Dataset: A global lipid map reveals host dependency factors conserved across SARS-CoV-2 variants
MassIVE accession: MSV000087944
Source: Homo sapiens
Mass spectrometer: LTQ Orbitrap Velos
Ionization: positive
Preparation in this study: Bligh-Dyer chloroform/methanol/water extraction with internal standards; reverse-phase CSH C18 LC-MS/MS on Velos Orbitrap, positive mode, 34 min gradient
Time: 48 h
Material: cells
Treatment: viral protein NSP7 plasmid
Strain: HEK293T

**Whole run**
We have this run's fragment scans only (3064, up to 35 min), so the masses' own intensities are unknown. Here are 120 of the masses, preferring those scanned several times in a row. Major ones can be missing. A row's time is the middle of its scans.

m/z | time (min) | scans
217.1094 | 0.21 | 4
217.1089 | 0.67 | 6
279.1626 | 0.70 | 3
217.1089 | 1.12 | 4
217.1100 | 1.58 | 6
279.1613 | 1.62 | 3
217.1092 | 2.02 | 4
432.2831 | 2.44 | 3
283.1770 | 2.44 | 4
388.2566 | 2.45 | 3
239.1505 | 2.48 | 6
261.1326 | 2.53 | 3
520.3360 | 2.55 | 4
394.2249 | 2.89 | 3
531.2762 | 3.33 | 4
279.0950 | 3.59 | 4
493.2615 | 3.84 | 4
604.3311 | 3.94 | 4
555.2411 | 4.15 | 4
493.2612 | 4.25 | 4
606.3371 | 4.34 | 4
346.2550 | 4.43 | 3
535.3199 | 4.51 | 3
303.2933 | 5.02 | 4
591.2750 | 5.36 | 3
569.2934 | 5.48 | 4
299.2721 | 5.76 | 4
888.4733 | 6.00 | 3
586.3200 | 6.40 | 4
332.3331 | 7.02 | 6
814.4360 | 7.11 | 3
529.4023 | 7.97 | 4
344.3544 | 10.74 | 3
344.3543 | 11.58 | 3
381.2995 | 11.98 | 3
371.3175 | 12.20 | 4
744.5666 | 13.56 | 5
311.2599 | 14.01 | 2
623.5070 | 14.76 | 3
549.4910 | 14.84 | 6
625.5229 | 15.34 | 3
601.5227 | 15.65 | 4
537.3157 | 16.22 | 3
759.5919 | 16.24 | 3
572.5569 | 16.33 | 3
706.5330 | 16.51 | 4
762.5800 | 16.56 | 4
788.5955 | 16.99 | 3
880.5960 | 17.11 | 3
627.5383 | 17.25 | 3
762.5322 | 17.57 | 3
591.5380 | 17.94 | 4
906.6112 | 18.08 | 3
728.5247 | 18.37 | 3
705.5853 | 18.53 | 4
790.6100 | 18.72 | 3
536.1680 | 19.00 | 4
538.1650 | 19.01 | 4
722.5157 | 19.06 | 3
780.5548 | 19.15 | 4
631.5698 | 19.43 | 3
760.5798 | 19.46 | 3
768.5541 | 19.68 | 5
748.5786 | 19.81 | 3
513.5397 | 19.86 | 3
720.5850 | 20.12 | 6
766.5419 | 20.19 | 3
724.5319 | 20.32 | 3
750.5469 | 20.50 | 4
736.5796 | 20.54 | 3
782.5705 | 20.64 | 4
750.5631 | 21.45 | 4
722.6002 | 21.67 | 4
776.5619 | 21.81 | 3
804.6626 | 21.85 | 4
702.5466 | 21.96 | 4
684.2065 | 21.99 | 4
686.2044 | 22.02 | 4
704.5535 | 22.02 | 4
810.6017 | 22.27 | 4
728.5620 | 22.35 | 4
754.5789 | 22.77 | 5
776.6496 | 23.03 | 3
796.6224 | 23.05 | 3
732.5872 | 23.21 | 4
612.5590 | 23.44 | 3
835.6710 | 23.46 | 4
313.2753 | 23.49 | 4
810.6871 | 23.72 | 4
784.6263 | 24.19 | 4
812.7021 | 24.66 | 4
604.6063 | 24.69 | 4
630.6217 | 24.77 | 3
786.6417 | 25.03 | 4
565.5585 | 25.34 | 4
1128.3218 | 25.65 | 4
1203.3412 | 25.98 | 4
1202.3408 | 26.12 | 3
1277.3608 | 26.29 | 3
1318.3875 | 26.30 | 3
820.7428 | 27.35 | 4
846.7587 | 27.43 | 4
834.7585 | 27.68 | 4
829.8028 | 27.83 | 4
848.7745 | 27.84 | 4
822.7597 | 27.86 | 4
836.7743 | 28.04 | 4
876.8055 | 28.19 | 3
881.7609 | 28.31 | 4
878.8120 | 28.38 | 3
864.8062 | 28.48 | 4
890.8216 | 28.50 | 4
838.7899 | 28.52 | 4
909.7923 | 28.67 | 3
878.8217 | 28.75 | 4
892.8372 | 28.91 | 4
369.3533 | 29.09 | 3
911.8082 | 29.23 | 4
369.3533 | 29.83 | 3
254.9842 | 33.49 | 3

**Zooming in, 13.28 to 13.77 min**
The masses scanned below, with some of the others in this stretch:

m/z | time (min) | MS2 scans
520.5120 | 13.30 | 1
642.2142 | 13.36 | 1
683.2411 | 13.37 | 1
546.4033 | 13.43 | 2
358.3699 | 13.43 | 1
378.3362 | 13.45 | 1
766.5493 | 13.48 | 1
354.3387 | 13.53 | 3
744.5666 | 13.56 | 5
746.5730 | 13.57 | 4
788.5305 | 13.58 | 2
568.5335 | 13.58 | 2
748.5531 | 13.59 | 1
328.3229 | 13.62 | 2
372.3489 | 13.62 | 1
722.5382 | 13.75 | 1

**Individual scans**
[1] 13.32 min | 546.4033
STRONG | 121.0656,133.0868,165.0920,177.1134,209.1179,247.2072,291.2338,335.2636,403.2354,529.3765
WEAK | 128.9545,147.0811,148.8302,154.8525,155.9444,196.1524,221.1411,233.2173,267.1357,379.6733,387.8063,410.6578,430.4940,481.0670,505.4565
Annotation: Tentatively CCCCCCCCCc1ccc(OCCOCCOCCOCCOCCOCCOCCO)cc1 or a related isomer (C29H52O8, [M+NH4]+). (p = 0.51).
Candidates for C29H52O8 [M+NH4]+, with the chance of each:
CCCCCCCCCc1ccc(OCCOCCOCCOCCOCCOCCOCCO)cc1 21%
CCCCCCC(C)(C)c1ccc(OCCOCCOCCOCCOCCOCCOCCO)cc1 17%
something else 62%
Peak formulas, by exact mass:
529.3765: C29H53O8+ (loss of NH3)
403.2354: C20H35O8+ (loss of C9H21N)
291.2338: C19H31O2+
247.2072: C17H27O+
209.1179: C12H17O3+
165.0920: C10H13O2+
147.0811: C10H11O+
121.0656: C8H9O+

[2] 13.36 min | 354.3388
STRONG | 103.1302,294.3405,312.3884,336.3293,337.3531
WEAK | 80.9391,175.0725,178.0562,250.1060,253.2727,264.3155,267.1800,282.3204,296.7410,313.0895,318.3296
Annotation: Best ion formula, uncertain: C22H44NO2+. (p = 0.88).
Peak formulas, by exact mass:
336.3293: C22H42NO+ (loss of H2O)

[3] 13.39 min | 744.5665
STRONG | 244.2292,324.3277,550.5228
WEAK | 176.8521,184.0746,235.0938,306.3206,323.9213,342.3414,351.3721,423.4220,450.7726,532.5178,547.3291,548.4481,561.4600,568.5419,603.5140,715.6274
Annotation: Best ion formula, uncertain: C41H78NO10+. This scan alone may not settle the call. (p = 0.83).
Peak formulas, by exact mass:
550.5228: C35H68NO3+ (loss of C6H10O7)
324.3277: C21H42NO+
244.2292: C14H30NO2+

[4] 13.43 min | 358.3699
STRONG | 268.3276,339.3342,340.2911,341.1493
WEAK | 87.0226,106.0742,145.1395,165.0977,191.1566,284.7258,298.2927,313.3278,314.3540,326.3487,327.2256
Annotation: Best ion formula, uncertain: C22H48NO2+.

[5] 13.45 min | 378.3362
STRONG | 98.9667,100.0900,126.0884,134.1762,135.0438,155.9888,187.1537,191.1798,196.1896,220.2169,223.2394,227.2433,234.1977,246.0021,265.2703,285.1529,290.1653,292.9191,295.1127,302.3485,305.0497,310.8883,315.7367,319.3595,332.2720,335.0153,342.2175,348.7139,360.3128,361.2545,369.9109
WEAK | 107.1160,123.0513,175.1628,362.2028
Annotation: Best ion formula, uncertain: C22H45NNaO2+. Another ion of the same compound would help confirm this. Some main peaks are unassigned, so the spectrum may be mixed.

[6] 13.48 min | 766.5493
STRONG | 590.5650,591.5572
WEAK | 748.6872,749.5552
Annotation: Best ion formula, uncertain: C41H77NNaO10+. Another ion of the same compound would help confirm this. (p = 0.79)

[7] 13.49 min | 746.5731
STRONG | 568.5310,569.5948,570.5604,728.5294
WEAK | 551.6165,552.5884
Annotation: Likely formula C41H77NO10 ([M+H]+, ion C41H78NO10+). What was isolated is the M+2 isotope of that ion. (p = 0.79)

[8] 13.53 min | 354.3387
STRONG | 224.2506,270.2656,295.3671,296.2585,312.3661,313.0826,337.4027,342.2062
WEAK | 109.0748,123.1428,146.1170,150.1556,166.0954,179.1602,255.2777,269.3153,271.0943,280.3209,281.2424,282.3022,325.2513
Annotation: The ion is C22H44NO2+. This scan alone may not settle the call. Some main peaks are unassigned, so the spectrum may be mixed.

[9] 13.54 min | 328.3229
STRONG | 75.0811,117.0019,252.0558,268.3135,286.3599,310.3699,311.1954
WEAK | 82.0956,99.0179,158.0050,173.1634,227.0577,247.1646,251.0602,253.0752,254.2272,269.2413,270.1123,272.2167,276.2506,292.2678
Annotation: The ion is C20H42NO2+. Some main peaks are unassigned, so the spectrum may be mixed.

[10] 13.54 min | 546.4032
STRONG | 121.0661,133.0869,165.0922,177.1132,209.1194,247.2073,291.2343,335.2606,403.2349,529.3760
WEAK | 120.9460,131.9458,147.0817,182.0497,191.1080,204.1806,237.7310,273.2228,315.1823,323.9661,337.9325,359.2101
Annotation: Tentatively CCCCCCCCCc1ccc(OCCOCCOCCOCCOCCOCCOCCO)cc1 or a related isomer (C29H52O8, [M+NH4]+). (p = 0.51).
Candidates for C29H52O8 [M+NH4]+, with the chance of each:
CCCCCCCCCc1ccc(OCCOCCOCCOCCOCCOCCOCCO)cc1 21%
CCCCCCC(C)(C)c1ccc(OCCOCCOCCOCCOCCOCCOCCO)cc1 17%
something else 62%
Peak formulas, by exact mass:
529.3760: C29H53O8+ (loss of NH3)
403.2349: C20H35O8+ (loss of C9H21N)
315.1823: C16H27O6+
291.2343: C19H31O2+
273.2228: C19H29O+
247.2073: C17H27O+
209.1194: C12H17O3+
191.1080: C12H15O2+
165.0922: C10H13O2+
147.0817: C10H11O+
121.0661: C8H9O+

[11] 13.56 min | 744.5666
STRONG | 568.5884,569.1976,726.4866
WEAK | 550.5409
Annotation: The ion is C41H78NO10+. This scan alone may not settle the call. Some main peaks are unassigned, so the spectrum may be mixed.

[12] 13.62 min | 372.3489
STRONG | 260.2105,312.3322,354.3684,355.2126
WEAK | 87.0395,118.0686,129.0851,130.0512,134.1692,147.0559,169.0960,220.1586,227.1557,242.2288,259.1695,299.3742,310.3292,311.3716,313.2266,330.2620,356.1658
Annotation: Best ion formula, uncertain: C22H46NO3+. Some main peaks are unassigned, so the spectrum may be mixed.

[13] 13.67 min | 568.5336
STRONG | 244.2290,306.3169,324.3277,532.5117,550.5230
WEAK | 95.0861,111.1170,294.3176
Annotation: Tentatively the lipid Cer 35:1;O3 (C35H69NO4, [M+H]+). (p = 0.56).
Peak formulas, by exact mass:
550.5230: C35H68NO3+ (loss of H2O)
532.5117: C35H66NO2+ (loss of 2 H2O)
324.3277: C21H42NO+
306.3169: C21H40N+
244.2290: C14H30NO2+

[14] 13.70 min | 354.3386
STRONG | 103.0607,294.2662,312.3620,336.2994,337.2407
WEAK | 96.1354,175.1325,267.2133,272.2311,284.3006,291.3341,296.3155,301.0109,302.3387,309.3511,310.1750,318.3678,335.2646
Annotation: Best ion formula, uncertain: C22H44NO2+. This scan alone may not settle the call.

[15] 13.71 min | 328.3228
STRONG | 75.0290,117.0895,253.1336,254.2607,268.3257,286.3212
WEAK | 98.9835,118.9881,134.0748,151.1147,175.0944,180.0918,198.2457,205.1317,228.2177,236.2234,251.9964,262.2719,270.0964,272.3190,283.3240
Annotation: Best ion formula, uncertain: C20H42NO2+.

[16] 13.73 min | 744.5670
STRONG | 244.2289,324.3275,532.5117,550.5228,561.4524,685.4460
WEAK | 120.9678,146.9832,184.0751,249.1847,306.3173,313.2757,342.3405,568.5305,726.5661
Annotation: Likely formula C41H77NO10 ([M+H]+, ion C41H78NO10+). (p = 0.91).
Peak formulas, by exact mass:
550.5228: C35H68NO3+ (loss of C6H10O7)
532.5117: C35H66NO2+
324.3275: C21H42NO+
313.2757: C19H37O3+
306.3173: C21H40N+
244.2289: C14H30NO2+

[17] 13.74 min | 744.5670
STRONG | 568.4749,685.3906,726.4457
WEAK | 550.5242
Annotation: Best ion formula, uncertain: C41H78NO10+. (p = 0.90). Class: Sphingolipids. This scan alone may not settle the call.
Peak formulas, by exact mass:
550.5242: C35H68NO3+ (loss of C6H10O7)

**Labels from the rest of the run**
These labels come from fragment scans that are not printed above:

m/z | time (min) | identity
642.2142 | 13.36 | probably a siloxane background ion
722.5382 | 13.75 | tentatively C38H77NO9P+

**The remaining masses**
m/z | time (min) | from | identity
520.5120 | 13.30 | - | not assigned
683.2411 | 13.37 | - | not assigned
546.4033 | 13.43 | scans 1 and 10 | tentatively CCCCCCCCCc1ccc(OCCOCCOCCOCCOCCOCCOCCO)cc1 or an isomer, C29H52O8 [M+NH4]+, usually a lab contaminant
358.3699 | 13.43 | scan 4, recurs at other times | tentatively C22H48NO2+ (perhaps background, or a peak's tail)
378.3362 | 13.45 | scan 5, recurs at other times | tentatively C22H45NNaO2+ (the spectrum may be mixed) (perhaps background, or a peak's tail)
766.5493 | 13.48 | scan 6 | tentatively C41H77NNaO10+
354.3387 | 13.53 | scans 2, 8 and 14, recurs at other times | tentatively C22H44NO2+ (perhaps background, or a peak's tail)
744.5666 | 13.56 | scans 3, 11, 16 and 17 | probably C41H77NO10 [M+H]+
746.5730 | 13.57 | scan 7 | perhaps an isotope peak of C41H78NO10+
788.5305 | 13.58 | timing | probably [M+2Na-H]+ of the molecule that gives 744.5666 (C41H77NO10)
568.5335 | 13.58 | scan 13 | tentatively Cer 35:1;O3, C35H69NO4 [M+H]+
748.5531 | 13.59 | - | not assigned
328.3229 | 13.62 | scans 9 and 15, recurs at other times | probably C20H42NO2+ (the spectrum may be mixed) (perhaps background, or a peak's tail)
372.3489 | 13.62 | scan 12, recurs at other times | tentatively C22H46NO3+ (the spectrum may be mixed) (perhaps background, or a peak's tail)

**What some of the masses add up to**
- At 13.56 min, 2 masses probably come from one molecule, C41H77NO10: 744.5666 [M+H]+ and 788.5305 [M+2Na-H]+.